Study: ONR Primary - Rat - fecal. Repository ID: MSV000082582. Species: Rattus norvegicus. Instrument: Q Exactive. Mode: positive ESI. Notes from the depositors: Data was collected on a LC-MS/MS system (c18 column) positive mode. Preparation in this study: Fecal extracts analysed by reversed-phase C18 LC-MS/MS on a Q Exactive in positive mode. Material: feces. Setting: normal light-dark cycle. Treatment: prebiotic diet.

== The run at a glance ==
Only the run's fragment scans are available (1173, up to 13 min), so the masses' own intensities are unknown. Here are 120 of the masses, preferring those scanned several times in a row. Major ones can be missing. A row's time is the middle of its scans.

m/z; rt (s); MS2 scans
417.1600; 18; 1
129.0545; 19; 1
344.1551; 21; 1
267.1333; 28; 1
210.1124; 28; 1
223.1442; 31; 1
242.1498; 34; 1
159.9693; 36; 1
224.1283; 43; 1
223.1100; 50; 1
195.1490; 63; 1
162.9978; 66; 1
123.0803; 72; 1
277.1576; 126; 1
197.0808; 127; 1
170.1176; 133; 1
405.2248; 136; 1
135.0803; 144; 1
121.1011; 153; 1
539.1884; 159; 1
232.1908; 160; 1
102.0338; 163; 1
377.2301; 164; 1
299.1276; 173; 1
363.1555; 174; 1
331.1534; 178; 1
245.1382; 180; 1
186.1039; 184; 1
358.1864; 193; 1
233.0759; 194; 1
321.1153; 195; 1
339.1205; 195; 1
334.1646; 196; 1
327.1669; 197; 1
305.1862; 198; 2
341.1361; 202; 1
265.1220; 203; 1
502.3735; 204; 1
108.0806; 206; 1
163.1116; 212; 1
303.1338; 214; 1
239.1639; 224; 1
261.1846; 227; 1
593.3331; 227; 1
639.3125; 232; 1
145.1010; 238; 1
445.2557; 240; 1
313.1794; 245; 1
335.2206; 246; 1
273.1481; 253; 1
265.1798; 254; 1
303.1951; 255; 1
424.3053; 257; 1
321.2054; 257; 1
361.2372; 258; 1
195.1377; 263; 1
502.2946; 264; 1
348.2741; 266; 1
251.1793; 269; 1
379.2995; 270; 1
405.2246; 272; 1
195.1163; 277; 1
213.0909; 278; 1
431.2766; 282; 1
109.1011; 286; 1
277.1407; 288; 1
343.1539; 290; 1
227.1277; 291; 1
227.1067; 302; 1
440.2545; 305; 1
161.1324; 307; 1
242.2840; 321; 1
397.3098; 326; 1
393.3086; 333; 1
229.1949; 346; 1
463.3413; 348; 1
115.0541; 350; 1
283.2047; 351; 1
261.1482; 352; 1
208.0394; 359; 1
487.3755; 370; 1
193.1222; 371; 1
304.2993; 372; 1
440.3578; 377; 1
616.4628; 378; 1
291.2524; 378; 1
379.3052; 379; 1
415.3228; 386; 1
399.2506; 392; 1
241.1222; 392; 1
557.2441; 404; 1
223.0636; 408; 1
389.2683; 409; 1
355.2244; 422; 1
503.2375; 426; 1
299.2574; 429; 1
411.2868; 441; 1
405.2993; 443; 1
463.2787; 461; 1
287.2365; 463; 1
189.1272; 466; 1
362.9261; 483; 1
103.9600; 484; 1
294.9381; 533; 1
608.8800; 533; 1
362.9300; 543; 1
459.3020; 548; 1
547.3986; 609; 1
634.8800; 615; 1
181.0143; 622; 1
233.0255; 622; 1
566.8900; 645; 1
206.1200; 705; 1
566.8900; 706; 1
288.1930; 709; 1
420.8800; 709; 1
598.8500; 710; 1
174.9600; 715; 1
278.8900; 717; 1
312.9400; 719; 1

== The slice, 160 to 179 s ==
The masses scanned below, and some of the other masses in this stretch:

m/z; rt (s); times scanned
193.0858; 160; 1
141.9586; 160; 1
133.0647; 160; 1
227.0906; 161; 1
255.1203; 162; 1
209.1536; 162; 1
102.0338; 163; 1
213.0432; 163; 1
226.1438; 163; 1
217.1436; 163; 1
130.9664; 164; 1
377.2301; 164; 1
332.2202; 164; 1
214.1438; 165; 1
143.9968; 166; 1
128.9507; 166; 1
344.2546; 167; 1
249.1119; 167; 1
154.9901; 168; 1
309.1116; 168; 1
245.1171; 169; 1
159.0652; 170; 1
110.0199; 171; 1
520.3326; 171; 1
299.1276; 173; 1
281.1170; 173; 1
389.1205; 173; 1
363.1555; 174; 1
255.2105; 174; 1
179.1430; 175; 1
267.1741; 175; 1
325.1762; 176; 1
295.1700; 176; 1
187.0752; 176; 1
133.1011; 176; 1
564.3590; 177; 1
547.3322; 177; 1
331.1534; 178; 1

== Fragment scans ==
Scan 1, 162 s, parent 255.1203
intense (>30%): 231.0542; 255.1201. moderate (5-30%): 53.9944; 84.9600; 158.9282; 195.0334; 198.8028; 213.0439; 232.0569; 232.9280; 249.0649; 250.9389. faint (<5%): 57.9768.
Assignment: Reads as inorganic or metal-containing ion. A better scan would help confirm this. (p = 0.78)

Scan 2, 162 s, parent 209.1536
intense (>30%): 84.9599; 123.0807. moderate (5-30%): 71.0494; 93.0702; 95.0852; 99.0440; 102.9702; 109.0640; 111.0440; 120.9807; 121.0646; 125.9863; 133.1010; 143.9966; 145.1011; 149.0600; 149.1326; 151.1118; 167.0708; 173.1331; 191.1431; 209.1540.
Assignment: C13H21O2+; most likely C13H20O2 as [M+H]+. No structure assigned.

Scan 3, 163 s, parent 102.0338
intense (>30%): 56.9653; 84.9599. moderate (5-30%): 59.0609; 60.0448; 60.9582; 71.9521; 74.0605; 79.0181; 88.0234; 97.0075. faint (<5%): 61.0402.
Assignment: No confident match or formula.

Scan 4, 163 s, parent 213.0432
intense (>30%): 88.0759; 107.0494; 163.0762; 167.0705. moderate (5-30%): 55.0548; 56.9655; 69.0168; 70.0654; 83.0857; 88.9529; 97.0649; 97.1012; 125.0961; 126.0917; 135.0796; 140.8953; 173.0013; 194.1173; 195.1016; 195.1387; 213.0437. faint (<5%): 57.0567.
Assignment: Low-mass fragments fit 107.0494 C7H7O+, 97.0649 C6H9O+, 70.0654 C4H8N+, 55.0548 C4H7+.

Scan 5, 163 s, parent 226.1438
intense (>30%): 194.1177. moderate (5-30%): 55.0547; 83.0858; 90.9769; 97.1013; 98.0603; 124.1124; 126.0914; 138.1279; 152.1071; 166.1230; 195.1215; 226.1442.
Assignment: C12H20NO3+; most likely C12H19NO3 as [M+H]+. No structure assigned. (p = 0.88).
Peaks: 226.1442 C12H20NO3+ precursor | 194.1177 C11H16NO2+ (CH4O lost) | 166.1230 C10H16NO+ (C2H4O2 lost) | 152.1071 C9H14NO+ (C3H6O2 lost) | 138.1279 C9H16N+ (C3H4O3 lost) | 126.0914 C7H12NO+ | 124.1124 C8H14N+ | 98.0603 C5H8NO+ | 97.1013 C7H13+ | 83.0858 C6H11+ | 55.0547 C4H7+

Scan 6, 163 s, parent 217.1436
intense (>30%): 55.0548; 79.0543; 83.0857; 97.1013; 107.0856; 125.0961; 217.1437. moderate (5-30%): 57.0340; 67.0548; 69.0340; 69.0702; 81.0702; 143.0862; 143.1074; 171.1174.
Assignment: A weak lead: MG 8:0;O, C11H22O5, [M+H-H2O]+. (p = 0.78).
Peaks: 217.1437 C11H21O4+ precursor | 143.1074 C8H15O2+ (C3H6O2 lost) | 125.0961 C8H13O+ (C3H8O3 lost) | 107.0856 C8H11+ | 97.1013 C7H13+ | 83.0857 C6H11+ | 81.0702 C6H9+ | 79.0543 C6H7+ | 69.0702 C5H9+ | 69.0340 C4H5O+ | 67.0548 C5H7+ | 57.0340 C3H5O+ | 55.0548 C4H7+

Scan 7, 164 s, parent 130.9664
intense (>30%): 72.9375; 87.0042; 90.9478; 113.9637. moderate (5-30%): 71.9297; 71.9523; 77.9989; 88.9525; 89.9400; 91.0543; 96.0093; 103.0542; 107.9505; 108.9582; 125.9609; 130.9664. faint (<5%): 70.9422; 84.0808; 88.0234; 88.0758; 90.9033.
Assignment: Reads as iron adduct ion (FeC2H5NO2+). (p = 0.97)

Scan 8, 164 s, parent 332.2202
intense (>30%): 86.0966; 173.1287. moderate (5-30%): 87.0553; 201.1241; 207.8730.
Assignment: Low-mass fragments fit 173.1287 C8H17N2O2+, 87.0553 C3H7N2O+, 86.0966 C5H12N+.

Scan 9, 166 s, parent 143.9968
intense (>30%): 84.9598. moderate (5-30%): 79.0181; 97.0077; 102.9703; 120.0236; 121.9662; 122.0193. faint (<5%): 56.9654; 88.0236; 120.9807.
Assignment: Reads as inorganic or metal-containing ion. A better scan would help confirm this. (p = 0.78)

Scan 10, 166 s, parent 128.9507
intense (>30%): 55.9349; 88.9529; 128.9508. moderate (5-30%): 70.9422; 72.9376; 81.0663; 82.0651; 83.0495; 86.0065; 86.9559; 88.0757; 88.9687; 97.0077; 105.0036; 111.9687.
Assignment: Reads as inorganic or metal-containing ion. (p = 0.80)

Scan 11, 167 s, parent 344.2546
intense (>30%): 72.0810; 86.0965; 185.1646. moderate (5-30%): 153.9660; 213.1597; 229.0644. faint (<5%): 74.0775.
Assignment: C17H34N3O4+; most likely C17H33N3O4 as [M+H]+. No structure assigned. (p = 0.98).
Ranked candidates for C17H33N3O4 [M+H]+: Val-Ile-Ile, CCC(C)C(NC(=O)C(NC(=O)C(N)C(C)C)C(C)CC)C(=O)O 0.06 | Val-Ile-Leu, CCC(C)C(NC(=O)C(N)C(C)C)C(=O)NC(CC(C)C)C(=O)O 0.04 | Val-Leu-Ile, CCC(C)C(NC(=O)C(CC(C)C)NC(=O)C(N)C(C)C)C(=O)O 0.03 | not listed 0.87
Peaks: 213.1597 C11H21N2O2+ | 185.1646 C10H21N2O+ | 86.0965 C5H12N+ | 72.0810 C4H10N+

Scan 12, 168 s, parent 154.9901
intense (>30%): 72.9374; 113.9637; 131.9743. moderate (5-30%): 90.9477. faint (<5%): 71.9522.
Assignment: Reads as inorganic or metal-containing ion. (p = 0.80)

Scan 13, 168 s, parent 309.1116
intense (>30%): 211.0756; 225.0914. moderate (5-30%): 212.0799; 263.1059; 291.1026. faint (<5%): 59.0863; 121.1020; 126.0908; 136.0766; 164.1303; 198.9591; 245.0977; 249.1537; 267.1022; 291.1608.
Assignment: C19H17O4+; most likely C19H16O4 as [M+H]+. No structure assigned. (p = 0.84).
Ranked candidates for C19H16O4 [M+H]+: O=C1C=Cc2ccc(O)c(c2)-c2cc(ccc2O)CCC(=O)C1 (in silico) 0.13 | O=C1C=CC(=O)Cc2ccc(O)c(c2)-c2cc(ccc2O)CC1 (in silico) 0.04 | not listed 0.83
Peaks: 291.1026 C19H15O3+ (H2O lost) | 263.1059 C18H15O2+ (CH2O2 lost) | 225.0914 C15H13O2+ (C4H4O2 lost) | 211.0756 C14H11O2+ (C5H6O2 lost)

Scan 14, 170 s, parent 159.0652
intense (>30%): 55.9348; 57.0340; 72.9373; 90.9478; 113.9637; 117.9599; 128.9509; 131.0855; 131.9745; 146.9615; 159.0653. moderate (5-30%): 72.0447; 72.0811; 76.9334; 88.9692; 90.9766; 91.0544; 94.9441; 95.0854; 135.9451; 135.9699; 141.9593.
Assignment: Tentative composition C7H11O4+. A better scan would help confirm this. Much of the strong signal is not assigned to this ion.

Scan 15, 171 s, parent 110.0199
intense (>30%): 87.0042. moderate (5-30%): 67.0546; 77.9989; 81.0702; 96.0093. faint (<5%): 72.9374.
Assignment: Reads as inorganic or metal-containing ion. A better scan would help confirm this. (p = 0.90)

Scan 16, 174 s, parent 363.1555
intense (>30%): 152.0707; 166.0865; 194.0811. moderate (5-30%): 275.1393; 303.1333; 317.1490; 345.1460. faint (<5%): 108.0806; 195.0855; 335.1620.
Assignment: Tentative composition C18H23N2O6+. (p = 0.50).
Peaks: 345.1460 C18H21N2O5+ (H2O lost) | 317.1490 C17H21N2O4+ (CH2O2 lost) | 303.1333 C16H19N2O4+ (C2H4O2 lost) | 275.1393 C15H19N2O3+ (C3H4O3 lost) | 194.0811 C10H12NO3+ | 166.0865 C9H12NO2+ | 152.0707 C8H10NO2+

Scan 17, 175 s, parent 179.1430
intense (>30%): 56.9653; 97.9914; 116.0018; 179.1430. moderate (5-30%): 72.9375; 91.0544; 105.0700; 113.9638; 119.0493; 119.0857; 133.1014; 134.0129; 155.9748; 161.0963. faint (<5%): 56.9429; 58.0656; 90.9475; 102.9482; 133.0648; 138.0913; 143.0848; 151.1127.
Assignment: Tentative composition C12H19O+. May be an in-source fragment. Much of the strong signal is not assigned to this ion.

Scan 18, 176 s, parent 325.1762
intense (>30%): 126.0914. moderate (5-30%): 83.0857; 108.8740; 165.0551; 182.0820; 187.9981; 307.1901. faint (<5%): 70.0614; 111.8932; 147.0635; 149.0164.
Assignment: Tentative composition C16H25N2O5+. (p = 0.58).
Peaks: 182.0820 C9H12NO3+ | 165.0551 C9H9O3+ | 126.0914 C7H12NO+ | 83.0857 C6H11+

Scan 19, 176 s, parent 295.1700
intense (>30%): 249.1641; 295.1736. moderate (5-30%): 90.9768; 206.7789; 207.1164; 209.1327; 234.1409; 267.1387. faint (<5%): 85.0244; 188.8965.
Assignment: Formula candidates: C20H23O2+ 0.78. If right, neutral C20H22O2, [M+H]+. If C20H23O2+: assigned ions: 267.1387 C18H19O2+, 249.1641 C19H21+, 209.1327 C16H17+, 207.1164 C16H15+. Neutral losses: CH2O2 to 249.1641.

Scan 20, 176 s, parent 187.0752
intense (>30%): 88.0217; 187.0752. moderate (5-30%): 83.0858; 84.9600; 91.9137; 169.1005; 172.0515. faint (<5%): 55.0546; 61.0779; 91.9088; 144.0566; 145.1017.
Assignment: Tentative composition C12H11O2+. A better scan would help confirm this.

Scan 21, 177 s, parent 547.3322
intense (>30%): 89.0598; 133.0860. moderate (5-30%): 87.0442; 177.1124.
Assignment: [M+H]+ of C24H50O13, probably dodecaethylene glycol, OCCOCCOCCOCCOCCOCCOCCOCCOCCOCCOCCOCCO. (p = 0.84). Likely class: Organooxygen compounds.
Ranked candidates for C24H50O13 [M+H]+: dodecaethylene glycol, OCCOCCOCCOCCOCCOCCOCCOCCOCCOCCOCCOCCO 0.84 | not listed 0.16
Peaks: 177.1124 C8H17O4+ from *CCOCCOCCOCCO | 133.0860 C6H13O3+ from *CCOCCOCCO | 89.0598 C4H9O2+ from *CCOCCO | 87.0442 C4H7O2+

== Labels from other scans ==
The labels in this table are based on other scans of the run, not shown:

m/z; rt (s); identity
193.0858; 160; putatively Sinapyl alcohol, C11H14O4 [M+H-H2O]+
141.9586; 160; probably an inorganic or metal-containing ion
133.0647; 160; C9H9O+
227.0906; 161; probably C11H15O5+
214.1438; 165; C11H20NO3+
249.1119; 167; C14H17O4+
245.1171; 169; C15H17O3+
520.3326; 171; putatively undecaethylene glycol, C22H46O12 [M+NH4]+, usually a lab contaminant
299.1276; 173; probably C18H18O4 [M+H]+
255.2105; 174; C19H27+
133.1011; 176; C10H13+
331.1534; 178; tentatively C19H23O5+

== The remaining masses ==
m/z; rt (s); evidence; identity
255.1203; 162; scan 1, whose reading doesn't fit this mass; not assigned
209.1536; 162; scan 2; probably C13H20O2 [M+H]+
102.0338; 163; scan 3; not assigned
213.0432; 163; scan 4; not assigned
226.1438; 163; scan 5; probably C12H19NO3 [M+H]+
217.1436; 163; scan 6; tentatively MG 8:0;O, C11H22O5 [M+H-H2O]+
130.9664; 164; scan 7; probably an iron adduct ion
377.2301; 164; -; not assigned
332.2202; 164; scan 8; not assigned
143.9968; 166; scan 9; probably an inorganic or metal-containing ion
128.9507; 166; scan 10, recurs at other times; probably an inorganic or metal-containing ion (perhaps background, or a peak's tail)
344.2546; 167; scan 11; probably C17H33N3O4 [M+H]+
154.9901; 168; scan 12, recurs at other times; probably an inorganic or metal-containing ion (perhaps background, or a peak's tail)
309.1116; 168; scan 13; probably C19H16O4 [M+H]+
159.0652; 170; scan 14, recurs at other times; tentatively C7H11O4+ (the spectrum may be mixed) (perhaps background, or a peak's tail)
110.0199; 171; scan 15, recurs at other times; probably an inorganic or metal-containing ion (perhaps background, or a peak's tail)
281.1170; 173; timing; probably [M+H-H2O]+ of the molecule that gives 299.1276 (C18H18O4)
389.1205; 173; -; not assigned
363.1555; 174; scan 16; tentatively C18H23N2O6+
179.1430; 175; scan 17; tentatively C12H19O+ (the spectrum may be mixed)
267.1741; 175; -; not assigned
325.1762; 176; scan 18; tentatively C16H25N2O5+
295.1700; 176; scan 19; not assigned
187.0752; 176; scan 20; tentatively C12H11O2+
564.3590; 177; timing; probably [M+NH4]+ of the molecule that gives 547.3322 (likely dodecaethylene glycol), usually a lab contaminant
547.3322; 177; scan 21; likely dodecaethylene glycol, C24H50O13 [M+H]+, usually a lab contaminant

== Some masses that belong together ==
- At 173 s, 2 masses probably come from one molecule, C18H18O4: 299.1276 [M+H]+ and 281.1170 [M+H-H2O]+.
- At 177 s, 2 masses probably come from one molecule, likely dodecaethylene glycol (C24H50O13), usually a lab contaminant: 547.3322 [M+H]+ and 564.3590 [M+NH4]+.